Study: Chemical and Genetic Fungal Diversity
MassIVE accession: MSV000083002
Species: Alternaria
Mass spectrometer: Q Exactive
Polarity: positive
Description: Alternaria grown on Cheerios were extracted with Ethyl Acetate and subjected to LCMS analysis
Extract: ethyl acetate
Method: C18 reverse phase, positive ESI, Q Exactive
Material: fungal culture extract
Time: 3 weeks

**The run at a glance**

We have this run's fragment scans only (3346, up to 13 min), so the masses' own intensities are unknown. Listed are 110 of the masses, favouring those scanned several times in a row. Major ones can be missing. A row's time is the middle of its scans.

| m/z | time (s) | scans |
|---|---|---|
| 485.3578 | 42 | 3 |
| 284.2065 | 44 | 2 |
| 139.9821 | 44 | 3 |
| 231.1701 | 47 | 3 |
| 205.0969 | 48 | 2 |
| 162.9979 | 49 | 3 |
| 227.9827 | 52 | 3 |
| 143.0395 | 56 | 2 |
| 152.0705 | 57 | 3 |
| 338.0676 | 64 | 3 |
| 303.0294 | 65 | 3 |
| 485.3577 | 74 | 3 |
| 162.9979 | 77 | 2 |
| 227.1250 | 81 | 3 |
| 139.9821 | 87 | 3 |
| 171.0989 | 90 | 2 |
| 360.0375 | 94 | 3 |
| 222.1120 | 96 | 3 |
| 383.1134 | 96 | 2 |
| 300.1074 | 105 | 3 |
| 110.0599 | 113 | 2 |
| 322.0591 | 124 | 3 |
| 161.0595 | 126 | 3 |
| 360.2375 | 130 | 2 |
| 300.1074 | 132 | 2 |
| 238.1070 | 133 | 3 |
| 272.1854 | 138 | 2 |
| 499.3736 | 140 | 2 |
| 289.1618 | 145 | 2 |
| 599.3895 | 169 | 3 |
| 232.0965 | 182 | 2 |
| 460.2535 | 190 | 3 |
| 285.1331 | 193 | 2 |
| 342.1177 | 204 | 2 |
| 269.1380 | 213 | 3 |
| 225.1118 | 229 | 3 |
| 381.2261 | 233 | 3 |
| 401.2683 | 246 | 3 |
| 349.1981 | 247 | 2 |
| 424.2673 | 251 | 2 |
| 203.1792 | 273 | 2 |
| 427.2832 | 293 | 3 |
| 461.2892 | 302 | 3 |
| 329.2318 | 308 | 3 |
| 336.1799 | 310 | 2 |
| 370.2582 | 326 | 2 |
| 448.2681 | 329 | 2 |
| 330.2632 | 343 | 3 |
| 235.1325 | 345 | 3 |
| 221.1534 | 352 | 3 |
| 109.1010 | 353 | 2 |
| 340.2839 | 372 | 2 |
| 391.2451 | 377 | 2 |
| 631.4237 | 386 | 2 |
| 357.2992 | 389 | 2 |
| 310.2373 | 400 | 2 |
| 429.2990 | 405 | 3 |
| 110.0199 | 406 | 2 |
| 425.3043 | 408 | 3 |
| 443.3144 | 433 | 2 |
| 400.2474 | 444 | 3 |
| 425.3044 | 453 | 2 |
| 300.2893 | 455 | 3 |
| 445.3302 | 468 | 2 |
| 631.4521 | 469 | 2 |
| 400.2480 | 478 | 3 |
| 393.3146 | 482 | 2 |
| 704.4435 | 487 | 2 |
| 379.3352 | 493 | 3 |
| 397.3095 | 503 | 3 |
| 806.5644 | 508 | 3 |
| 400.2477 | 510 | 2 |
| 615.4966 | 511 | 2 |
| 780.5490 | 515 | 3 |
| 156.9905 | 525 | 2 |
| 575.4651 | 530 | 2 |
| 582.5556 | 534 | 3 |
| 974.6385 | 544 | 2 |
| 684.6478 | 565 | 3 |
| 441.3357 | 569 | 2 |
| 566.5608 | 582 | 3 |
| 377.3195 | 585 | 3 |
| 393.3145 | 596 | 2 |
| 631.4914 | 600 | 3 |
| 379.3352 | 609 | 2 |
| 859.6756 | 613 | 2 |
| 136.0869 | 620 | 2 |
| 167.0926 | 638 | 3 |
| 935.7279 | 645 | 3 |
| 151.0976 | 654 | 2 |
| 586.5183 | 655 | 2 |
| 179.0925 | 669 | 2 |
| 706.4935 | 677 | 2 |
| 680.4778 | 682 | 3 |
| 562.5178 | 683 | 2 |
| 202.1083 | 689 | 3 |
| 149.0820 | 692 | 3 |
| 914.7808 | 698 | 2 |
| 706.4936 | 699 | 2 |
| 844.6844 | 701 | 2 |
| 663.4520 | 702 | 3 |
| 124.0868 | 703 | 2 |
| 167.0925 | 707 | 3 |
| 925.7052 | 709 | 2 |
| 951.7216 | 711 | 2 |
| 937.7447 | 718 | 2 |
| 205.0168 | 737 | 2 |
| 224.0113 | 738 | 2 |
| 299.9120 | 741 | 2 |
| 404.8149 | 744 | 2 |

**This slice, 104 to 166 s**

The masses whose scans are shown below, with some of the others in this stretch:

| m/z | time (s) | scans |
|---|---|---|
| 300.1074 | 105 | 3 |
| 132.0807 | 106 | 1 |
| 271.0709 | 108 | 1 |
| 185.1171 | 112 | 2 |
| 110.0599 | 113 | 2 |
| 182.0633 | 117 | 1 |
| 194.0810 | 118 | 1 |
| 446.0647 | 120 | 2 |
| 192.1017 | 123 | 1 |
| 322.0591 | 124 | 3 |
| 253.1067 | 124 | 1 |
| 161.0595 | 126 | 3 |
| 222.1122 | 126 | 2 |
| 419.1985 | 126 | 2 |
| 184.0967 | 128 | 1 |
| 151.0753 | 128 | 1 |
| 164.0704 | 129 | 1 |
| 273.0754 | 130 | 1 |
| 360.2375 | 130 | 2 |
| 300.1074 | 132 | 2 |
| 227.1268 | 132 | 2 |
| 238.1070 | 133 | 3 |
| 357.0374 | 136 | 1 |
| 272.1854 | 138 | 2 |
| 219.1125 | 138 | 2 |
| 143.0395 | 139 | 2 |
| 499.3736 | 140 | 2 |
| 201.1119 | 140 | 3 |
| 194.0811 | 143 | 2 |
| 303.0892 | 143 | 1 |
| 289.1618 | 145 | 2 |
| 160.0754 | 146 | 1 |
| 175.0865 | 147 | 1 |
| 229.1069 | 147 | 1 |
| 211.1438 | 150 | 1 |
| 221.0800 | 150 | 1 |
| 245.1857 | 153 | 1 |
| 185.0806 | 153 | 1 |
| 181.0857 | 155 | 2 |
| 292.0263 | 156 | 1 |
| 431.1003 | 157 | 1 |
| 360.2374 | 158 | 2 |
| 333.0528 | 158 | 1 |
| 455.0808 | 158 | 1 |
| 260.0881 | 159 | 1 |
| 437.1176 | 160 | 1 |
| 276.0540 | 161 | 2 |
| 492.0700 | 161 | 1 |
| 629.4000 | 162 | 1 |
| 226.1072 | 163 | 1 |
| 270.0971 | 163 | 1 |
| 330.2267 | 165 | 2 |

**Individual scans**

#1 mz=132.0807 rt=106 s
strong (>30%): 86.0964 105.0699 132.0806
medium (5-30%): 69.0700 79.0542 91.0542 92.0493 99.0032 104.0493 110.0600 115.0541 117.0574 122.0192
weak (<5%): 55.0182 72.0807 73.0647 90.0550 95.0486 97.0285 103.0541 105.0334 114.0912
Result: Composition C9H10N+; not identified further. Estimated probability 0.97.
Assigned peaks:
- 132.0806 precursor
- 117.0574 C8H7N+•
- 115.0541 C9H7+
- 105.0699 C8H9+
- 104.0493 C7H6N+
- 103.0541 C8H7+
- 92.0493 C6H6N+
- 91.0542 C7H7+
- 79.0542 C6H7+

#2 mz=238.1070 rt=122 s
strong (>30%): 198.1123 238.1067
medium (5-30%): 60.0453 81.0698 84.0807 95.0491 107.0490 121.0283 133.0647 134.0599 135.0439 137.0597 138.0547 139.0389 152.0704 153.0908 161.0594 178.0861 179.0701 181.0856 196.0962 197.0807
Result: Composition C12H16NO4+; not identified further. Estimated probability 0.98.
Assigned peaks:
- 238.1067 precursor
- 197.0807 C10H13O4+
- 196.0962 C10H14NO3+
- 181.0856 C10H13O3+
- 179.0701 C10H11O3+
- 178.0861 C10H12NO2+
- 161.0594 C10H9O2+
- 153.0908 C9H13O2+
- 152.0704 C8H10NO2+
- 139.0389 C7H7O3+
- 138.0547 C7H8NO2+
- 137.0597 C8H9O2+
- 135.0439 C8H7O2+
- 134.0599 C8H8NO+
- 133.0647 C9H9O+
- 121.0283 C7H5O2+
- 107.0490 C7H7O+
- 95.0491 C6H7O+
- 84.0807 C5H10N+
- 81.0698 C6H9+
- 60.0453 C2H6NO+

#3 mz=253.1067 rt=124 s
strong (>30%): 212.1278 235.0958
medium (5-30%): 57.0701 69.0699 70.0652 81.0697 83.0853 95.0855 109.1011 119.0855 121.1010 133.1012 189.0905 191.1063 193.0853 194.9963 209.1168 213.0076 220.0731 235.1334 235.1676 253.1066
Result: Ion C13H17O5+, likely [M+H]+ of C13H16O5; structure open. Estimated probability 0.96.
Assigned peaks:
- 253.1066 precursor
- 235.0958 C13H15O4+
- 209.1168 C12H17O3+
- 193.0853 C11H13O3+
- 191.1063 C12H15O2+
- 189.0905 C12H13O2+
- 133.1012 C10H13+
- 119.0855 C9H11+
- 109.1011 C8H13+
- 95.0855 C7H11+
- 83.0853 C6H11+
- 81.0697 C6H9+
- 69.0699 C5H9+
- 57.0701 C4H9+

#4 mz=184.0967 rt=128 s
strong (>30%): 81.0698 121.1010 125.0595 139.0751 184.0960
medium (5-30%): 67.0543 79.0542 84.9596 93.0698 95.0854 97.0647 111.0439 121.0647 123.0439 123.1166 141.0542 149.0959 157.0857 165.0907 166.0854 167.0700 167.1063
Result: Ion C9H14NO3+, likely [M+H]+ of C9H13NO3; structure open. Estimated probability 0.92.
Assigned peaks:
- 184.0960 precursor
- 167.0700 C9H11O3+
- 166.0854 C9H12NO2+
- 157.0857 C8H13O3+
- 141.0542 C7H9O3+
- 139.0751 C8H11O2+
- 125.0595 C7H9O2+
- 123.0439 C7H7O2+
- 121.0647 C8H9O+
- 111.0439 C6H7O2+
- 97.0647 C6H9O+
- 95.0854 C7H11+
- 93.0698 C7H9+
- 81.0698 C6H9+
- 79.0542 C6H7+
- 67.0543 C5H7+
Structure candidates for C9H13NO3 [M+H]+, most likely first:
- 20% 3-Aipta, CC(=O)C1=C(O)C(C(C)C)NC1=O
- 80% none of these

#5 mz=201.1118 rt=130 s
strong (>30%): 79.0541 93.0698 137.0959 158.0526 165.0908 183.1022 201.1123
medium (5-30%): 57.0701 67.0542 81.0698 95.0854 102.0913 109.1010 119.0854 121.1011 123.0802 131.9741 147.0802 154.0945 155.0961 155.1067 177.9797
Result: Composition C10H17O4+; not identified further. Estimated probability 1.00.
Assigned peaks:
- 201.1123 precursor
- 183.1022 C10H15O3+
- 165.0908 C10H13O2+
- 155.1067 C9H15O2+
- 147.0802 C10H11O+
- 137.0959 C9H13O+
- 123.0802 C8H11O+
- 119.0854 C9H11+
- 109.1010 C8H13+
- 95.0854 C7H11+
- 93.0698 C7H9+
- 81.0698 C6H9+
- 79.0541 C6H7+
- 67.0542 C5H7+
- 57.0701 C4H9+

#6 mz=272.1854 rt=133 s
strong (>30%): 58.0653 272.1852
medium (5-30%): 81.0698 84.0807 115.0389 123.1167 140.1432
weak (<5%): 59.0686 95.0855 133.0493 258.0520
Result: Ion C14H26NO4+, likely [M+H]+ of C14H25NO4; structure open. Estimated probability 0.97. Likely class: Fatty Acyls.
Assigned peaks:
- 272.1852 precursor
- 140.1432 C9H18N+
- 123.1167 C9H15+
- 115.0389 C5H7O3+
- 84.0807 C5H10N+
- 81.0698 C6H9+
- 58.0653 C3H8N+
Structure candidates for C14H25NO4 [M+H]+, most likely first:
- 25% COC(=O)CCC(=O)OC1CC(C)(C)NC(C)(C)C1
- 23% CC1(C)CC(OC(=O)CCCC(=O)O)CC(C)(C)N1
- 4% CC(CC(=O)OC1CC(C)(C)NC(C)(C)C1)C(=O)O
- 48% none of these

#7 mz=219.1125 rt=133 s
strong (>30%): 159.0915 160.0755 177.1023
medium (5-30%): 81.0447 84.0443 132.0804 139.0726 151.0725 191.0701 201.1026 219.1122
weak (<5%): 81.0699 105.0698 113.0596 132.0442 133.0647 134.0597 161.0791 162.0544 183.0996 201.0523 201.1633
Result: Ion C12H15N2O2+, likely [M+H]+ of C12H14N2O2; structure open. Estimated probability 0.83.
Assigned peaks:
- 219.1122 precursor
- 201.1026 C12H13N2O+
- 177.1023 C10H13N2O+
- 162.0544 C9H8NO2+
- 160.0755 C10H10NO+
- 159.0915 C10H11N2+
- 132.0804 C9H10N+
- 113.0596 C6H9O2+
- 105.0698 C8H9+
- 84.0443 C4H6NO+
- 81.0447 C4H5N2+

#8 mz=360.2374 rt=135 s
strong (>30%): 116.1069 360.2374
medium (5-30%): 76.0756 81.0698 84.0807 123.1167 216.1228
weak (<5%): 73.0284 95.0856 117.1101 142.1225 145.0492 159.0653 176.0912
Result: Ion C18H34NO6+, likely [M+H]+ of C18H33NO6; structure open. Estimated probability 0.95.
Assigned peaks:
- 360.2374 precursor
- 216.1228 C10H18NO4+
- 145.0492 C6H9O4+
- 142.1225 C8H16NO+
- 123.1167 C9H15+
- 116.1069 C6H14NO+
- 84.0807 C5H10N+
- 81.0698 C6H9+
- 76.0756 C3H10NO+

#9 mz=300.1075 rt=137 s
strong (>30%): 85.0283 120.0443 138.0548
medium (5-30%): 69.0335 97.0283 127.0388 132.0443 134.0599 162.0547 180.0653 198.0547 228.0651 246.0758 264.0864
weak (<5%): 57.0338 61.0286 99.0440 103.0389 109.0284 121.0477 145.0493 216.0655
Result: Ion C13H18NO7+, likely [M+H]+ of C13H17NO7; structure open. Estimated probability 1.00.
Assigned peaks:
- 264.0864 C13H14NO5+
- 246.0758 C13H12NO4+
- 228.0651 C13H10NO3+
- 216.0655 C12H10NO3+
- 198.0547 C12H8NO2+
- 180.0653 C9H10NO3+
- 162.0547 C9H8NO2+
- 145.0493 C6H9O4+
- 138.0548 C7H8NO2+
- 134.0599 C8H8NO+
- 132.0443 C8H6NO+
- 127.0388 C6H7O3+
- 120.0443 C7H6NO+
- 109.0284 C6H5O2+
- 97.0283 C5H5O2+
- 85.0283 C4H5O2+
- 69.0335 C4H5O+
Structure candidates for C13H17NO7 [M+H]+, most likely first:
- 36% O=C(O)c1ccccc1NC1OC(CO)C(O)C(O)C1O
- 5% anthraniloyl-O-glucose, Nc1ccccc1C(=O)OC1OC(CO)C(O)C(O)C1O
- 59% none of these

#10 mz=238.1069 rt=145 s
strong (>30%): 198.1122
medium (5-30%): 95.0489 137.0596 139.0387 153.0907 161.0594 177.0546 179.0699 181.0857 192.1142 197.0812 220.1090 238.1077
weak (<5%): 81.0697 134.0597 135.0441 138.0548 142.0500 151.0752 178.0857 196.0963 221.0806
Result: Composition C12H16NO4+; not identified further. Estimated probability 0.99.
Assigned peaks:
- 238.1077 precursor
- 221.0806 C12H13O4+
- 197.0812 C10H13O4+
- 196.0963 C10H14NO3+
- 181.0857 C10H13O3+
- 179.0699 C10H11O3+
- 178.0857 C10H12NO2+
- 177.0546 C10H9O3+
- 161.0594 C10H9O2+
- 153.0907 C9H13O2+
- 151.0752 C9H11O2+
- 142.0500 C6H8NO3+
- 139.0387 C7H7O3+
- 138.0548 C7H8NO2+
- 137.0596 C8H9O2+
- 135.0441 C8H7O2+
- 134.0597 C8H8NO+
- 95.0489 C6H7O+
- 81.0697 C6H9+

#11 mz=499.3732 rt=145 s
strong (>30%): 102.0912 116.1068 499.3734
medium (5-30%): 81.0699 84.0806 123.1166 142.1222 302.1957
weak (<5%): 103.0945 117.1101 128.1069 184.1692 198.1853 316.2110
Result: Ion C27H51N2O6+, likely [M+H]+ of C27H50N2O6; structure open. Estimated probability 0.97.
Assigned peaks:
- 499.3734 precursor
- 316.2110 C16H30NO5+
- 302.1957 C15H28NO5+
- 198.1853 C12H24NO+
- 184.1692 C11H22NO+
- 142.1222 C8H16NO+
- 123.1166 C9H15+
- 116.1068 C6H14NO+
- 102.0912 C5H12NO+
- 84.0806 C5H10N+
- 81.0699 C6H9+

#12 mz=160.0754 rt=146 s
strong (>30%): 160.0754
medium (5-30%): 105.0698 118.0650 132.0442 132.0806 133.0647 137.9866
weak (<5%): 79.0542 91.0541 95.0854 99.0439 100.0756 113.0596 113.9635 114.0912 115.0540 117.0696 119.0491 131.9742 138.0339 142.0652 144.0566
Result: Composition C10H10NO+; not identified further. Estimated probability 1.00.
Assigned peaks:
- 160.0754 precursor
- 144.0566 C10H8O+•
- 142.0652 C10H8N+
- 133.0647 C9H9O+
- 132.0806 C9H10N+
- 132.0442 C8H6NO+
- 119.0491 C8H7O+
- 118.0650 C8H8N+
- 117.0696 C9H9+
- 115.0540 C9H7+
- 105.0698 C8H9+
- 91.0541 C7H7+
- 79.0542 C6H7+

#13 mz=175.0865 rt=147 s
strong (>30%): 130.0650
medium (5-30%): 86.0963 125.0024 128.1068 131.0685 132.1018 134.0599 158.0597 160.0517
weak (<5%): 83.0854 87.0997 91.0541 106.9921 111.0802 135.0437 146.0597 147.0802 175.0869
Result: Ion C10H11N2O+, likely [M+H]+ of C10H10N2O; structure open. Estimated probability 0.95.
Assigned peaks:
- 175.0869 precursor
- 158.0597 C10H8NO+
- 134.0599 C8H8NO+
- 130.0650 C9H8N+

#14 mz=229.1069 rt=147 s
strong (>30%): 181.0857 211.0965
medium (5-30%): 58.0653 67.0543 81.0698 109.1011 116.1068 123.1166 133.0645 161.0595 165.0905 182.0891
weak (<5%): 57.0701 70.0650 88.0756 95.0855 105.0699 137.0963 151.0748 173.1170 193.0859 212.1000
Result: Ion C11H17O5+, likely [M+H]+ of C11H16O5; structure open. Estimated probability 0.99.
Assigned peaks:
- 211.0965 C11H15O4+
- 181.0857 C10H13O3+
- 165.0905 C10H13O2+
- 161.0595 C10H9O2+
- 133.0645 C9H9O+
- 123.1166 C9H15+
- 109.1011 C8H13+
- 105.0699 C8H9+
- 95.0855 C7H11+
- 81.0698 C6H9+
- 67.0543 C5H7+

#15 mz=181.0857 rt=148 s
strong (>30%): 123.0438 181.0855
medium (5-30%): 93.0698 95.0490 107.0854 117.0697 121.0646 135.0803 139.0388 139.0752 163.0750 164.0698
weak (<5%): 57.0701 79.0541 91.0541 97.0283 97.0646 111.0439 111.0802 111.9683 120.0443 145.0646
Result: Composition C10H13O3+; not identified further. Estimated probability 1.00.
Assigned peaks:
- 181.0855 precursor
- 163.0750 C10H11O2+
- 145.0646 C10H9O+
- 139.0752 C8H11O2+
- 139.0388 C7H7O3+
- 135.0803 C9H11O+
- 123.0438 C7H7O2+
- 121.0646 C8H9O+
- 117.0697 C9H9+
- 111.0802 C7H11O+
- 111.0439 C6H7O2+
- 107.0854 C8H11+
- 97.0646 C6H9O+
- 97.0283 C5H5O2+
- 95.0490 C6H7O+
- 93.0698 C7H9+
- 91.0541 C7H7+
- 79.0541 C6H7+
- 57.0701 C4H9+

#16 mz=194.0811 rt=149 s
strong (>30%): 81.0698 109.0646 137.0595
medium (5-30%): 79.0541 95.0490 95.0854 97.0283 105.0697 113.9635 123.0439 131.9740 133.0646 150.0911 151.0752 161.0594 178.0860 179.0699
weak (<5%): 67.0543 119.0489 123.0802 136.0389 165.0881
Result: Composition C10H12NO3+; not identified further. Estimated probability 0.96.
Assigned peaks:
- 151.0752 C9H11O2+
- 150.0911 C9H12NO+
- 137.0595 C8H9O2+
- 133.0646 C9H9O+
- 123.0802 C8H11O+
- 123.0439 C7H7O2+
- 109.0646 C7H9O+
- 105.0697 C8H9+
- 97.0283 C5H5O2+
- 95.0854 C7H11+
- 95.0490 C6H7O+
- 81.0698 C6H9+
- 79.0541 C6H7+

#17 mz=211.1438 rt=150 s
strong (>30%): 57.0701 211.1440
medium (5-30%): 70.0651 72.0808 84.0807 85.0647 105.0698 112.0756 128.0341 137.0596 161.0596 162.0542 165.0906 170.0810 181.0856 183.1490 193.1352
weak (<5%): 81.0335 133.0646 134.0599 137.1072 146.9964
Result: Composition C11H19N2O2+; not identified further. Estimated probability 0.91.
Assigned peaks:
- 211.1440 precursor
- 183.1490 C10H19N2O+
- 165.0906 C10H13O2+
- 137.1072 C8H13N2+
- 137.0596 C8H9O2+
- 134.0599 C8H8NO+
- 133.0646 C9H9O+
- 112.0756 C6H10NO+
- 105.0698 C8H9+
- 85.0647 C5H9O+
- 84.0807 C5H10N+
- 81.0335 C5H5O+
- 72.0808 C4H10N+
- 70.0651 C4H8N+
- 57.0701 C4H9+

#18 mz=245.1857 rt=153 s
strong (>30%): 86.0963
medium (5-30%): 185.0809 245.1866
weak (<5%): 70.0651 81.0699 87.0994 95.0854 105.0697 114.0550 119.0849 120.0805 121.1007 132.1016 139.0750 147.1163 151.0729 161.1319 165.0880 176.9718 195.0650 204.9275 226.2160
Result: Ion C12H25N2O3+, likely [M+H]+ of C12H24N2O3; structure open. Estimated probability 0.93.
Assigned peaks:
- 245.1866 precursor
- 132.1016 C6H14NO2+
- 86.0963 C5H12N+
Structure candidates for C12H24N2O3 [M+H]+, most likely first:
- 6% Isoleucylisoleucine, CCC(C)C(N)C(=O)NC(C(=O)O)C(C)CC
- 5% Leucylleucine, CC(C)CC(N)C(=O)NC(CC(C)C)C(=O)O
- 5% H-Leu-Ile-OH, CCC(C)C(NC(=O)C(N)CC(C)C)C(=O)O
- 4% H-Ile-Leu-OH, CCC(C)C(N)C(=O)NC(CC(C)C)C(=O)O
- 80% none of these

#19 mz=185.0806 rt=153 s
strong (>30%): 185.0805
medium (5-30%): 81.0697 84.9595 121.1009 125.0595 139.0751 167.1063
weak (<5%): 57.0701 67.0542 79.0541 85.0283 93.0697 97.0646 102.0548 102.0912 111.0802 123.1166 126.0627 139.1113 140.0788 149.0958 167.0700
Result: Ion C9H13O4+, likely [M+H]+ of C9H12O4; structure open. Estimated probability 0.95.
Assigned peaks:
- 185.0805 precursor
- 167.0700 C9H11O3+
- 139.0751 C8H11O2+
- 125.0595 C7H9O2+
- 111.0802 C7H11O+
- 97.0646 C6H9O+
- 93.0697 C7H9+
- 85.0283 C4H5O2+
- 81.0697 C6H9+
- 79.0541 C6H7+
- 67.0542 C5H7+
- 57.0701 C4H9+

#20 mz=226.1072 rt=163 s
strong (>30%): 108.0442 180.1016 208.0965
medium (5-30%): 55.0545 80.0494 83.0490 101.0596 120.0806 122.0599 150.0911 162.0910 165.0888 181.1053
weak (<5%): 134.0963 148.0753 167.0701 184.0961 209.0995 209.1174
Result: Ion C11H16NO4+, likely [M+H]+ of C11H15NO4; structure open. Estimated probability 1.00.
Assigned peaks:
- 208.0965 C11H14NO3+
- 180.1016 C10H14NO2+
- 167.0701 C9H11O3+
- 162.0910 C10H12NO+
- 150.0911 C9H12NO+
- 148.0753 C9H10NO+
- 122.0599 C7H8NO+
- 120.0806 C8H10N+
- 108.0442 C6H6NO+
- 101.0596 C5H9O2+
- 83.0490 C5H7O+
- 80.0494 C5H6N+
- 55.0545 C4H7+
Structure candidates for C11H15NO4 [M+H]+, most likely first:
- 11% 5-[2-formyl-5-(hydroxymethyl)pyrrol-1-yl]pentanoic acid, O=Cc1ccc(CO)n1CCCCC(=O)O (in silico)
- 89% none of these

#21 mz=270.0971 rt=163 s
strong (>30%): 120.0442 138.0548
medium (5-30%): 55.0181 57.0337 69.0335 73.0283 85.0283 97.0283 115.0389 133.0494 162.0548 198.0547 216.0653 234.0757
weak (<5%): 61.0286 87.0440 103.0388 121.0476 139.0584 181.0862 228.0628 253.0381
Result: Ion C12H16NO6+, likely [M+H]+ of C12H15NO6; structure open. Estimated probability 0.99. Likely class: Benzene and substituted derivatives.
Assigned peaks:
- 234.0757 C12H12NO4+
- 216.0653 C12H10NO3+
- 198.0547 C12H8NO2+
- 162.0548 C9H8NO2+
- 138.0548 C7H8NO2+
- 133.0494 C5H9O4+
- 120.0442 C7H6NO+
- 115.0389 C5H7O3+
- 103.0388 C4H7O3+
- 97.0283 C5H5O2+
- 85.0283 C4H5O2+
- 73.0283 C3H5O2+
- 69.0335 C4H5O+
- 61.0286 C2H5O2+
- 57.0337 C3H5O+
- 55.0181 C3H3O+
Structure candidates for C12H15NO6 [M+H]+, most likely first:
- 8% O=C(O)c1ccccc1NC1OC(CO)C(O)C1O
- 6% 2-[(3,4,5-trihydroxyoxan-2-yl)amino]benzoic acid, O=C(O)c1ccccc1NC1OCC(O)C(O)C1O
- 86% none of these

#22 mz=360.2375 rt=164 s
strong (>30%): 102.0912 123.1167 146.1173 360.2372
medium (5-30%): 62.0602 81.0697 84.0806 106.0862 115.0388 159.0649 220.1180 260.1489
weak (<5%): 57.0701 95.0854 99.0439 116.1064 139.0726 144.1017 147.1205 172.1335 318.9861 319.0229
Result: Ion C18H34NO6+, likely [M+H]+ of C18H33NO6; structure open. Estimated probability 0.98.
Assigned peaks:
- 360.2372 precursor
- 260.1489 C12H22NO5+
- 220.1180 C9H18NO5+
- 172.1335 C9H18NO2+
- 159.0649 C7H11O4+
- 146.1173 C7H16NO2+
- 123.1167 C9H15+
- 116.1064 C6H14NO+
- 115.0388 C5H7O3+
- 106.0862 C4H12NO2+
- 102.0912 C5H12NO+
- 84.0806 C5H10N+
- 81.0697 C6H9+
- 62.0602 C2H8NO+
Structure candidates for C18H33NO6 [M+H]+, most likely first:
- 4% COC(=O)CCC(=O)OC1CC(C)(C)N(OCC(C)(C)O)C(C)(C)C1
- 3% CC(C)(O)CON1C(C)(C)CC(OC(=O)CCCC(=O)O)CC1(C)C
- 3% CC1(C)CC(O)CC(C)(C)N1CCOCCOC(=O)CCCC(=O)O (in silico)
- 90% none of these

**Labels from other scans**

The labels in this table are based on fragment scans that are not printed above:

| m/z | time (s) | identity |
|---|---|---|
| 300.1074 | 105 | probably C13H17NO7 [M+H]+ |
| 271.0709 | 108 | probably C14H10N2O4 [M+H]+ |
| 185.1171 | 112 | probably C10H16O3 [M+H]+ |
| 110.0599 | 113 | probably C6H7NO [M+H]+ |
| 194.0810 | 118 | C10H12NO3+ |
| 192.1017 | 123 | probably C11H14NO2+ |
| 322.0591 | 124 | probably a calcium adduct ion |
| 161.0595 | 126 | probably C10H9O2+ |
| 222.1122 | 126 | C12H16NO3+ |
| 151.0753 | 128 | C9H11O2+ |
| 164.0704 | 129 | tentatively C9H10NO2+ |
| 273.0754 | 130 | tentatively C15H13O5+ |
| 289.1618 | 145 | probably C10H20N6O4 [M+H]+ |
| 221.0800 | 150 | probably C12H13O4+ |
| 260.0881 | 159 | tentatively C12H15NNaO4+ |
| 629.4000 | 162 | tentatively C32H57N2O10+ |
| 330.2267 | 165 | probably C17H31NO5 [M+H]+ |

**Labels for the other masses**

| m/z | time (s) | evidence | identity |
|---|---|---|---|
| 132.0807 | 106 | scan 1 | C9H10N+ |
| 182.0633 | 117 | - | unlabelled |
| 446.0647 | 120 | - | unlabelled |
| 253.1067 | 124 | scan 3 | probably C13H16O5 [M+H]+ |
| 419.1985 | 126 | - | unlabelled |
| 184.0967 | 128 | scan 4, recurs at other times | probably C9H13NO3 [M+H]+ (perhaps background, or a peak's tail) |
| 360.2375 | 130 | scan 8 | probably C18H33NO6 [M+H]+ |
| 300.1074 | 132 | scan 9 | probably C13H17NO7 [M+H]+ |
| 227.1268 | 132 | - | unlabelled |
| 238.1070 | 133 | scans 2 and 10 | C12H16NO4+ |
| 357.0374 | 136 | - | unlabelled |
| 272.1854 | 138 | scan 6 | probably C14H25NO4 [M+H]+ |
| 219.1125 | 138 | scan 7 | probably C12H14N2O2 [M+H]+ |
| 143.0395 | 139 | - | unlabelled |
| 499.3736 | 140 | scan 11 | probably C27H50N2O6 [M+H]+ |
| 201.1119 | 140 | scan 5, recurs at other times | C10H17O4+ (perhaps background, or a peak's tail) |
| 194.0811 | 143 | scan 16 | C10H12NO3+ |
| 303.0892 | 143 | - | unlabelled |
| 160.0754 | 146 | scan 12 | C10H10NO+ |
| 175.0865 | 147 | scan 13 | probably C10H10N2O [M+H]+ |
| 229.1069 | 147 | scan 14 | probably C11H16O5 [M+H]+ |
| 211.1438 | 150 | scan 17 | C11H19N2O2+ |
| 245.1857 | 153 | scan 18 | probably C12H24N2O3 [M+H]+ |
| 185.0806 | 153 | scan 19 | probably C9H12O4 [M+H]+ |
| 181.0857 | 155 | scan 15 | C10H13O3+ |
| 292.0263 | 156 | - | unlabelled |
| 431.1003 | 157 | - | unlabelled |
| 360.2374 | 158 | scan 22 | probably C18H33NO6 [M+H]+ |
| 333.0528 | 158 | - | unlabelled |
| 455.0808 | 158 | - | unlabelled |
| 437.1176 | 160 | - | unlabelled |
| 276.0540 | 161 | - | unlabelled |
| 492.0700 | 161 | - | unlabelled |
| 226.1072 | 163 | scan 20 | probably C11H15NO4 [M+H]+ |
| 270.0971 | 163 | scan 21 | probably C12H15NO6 [M+H]+ |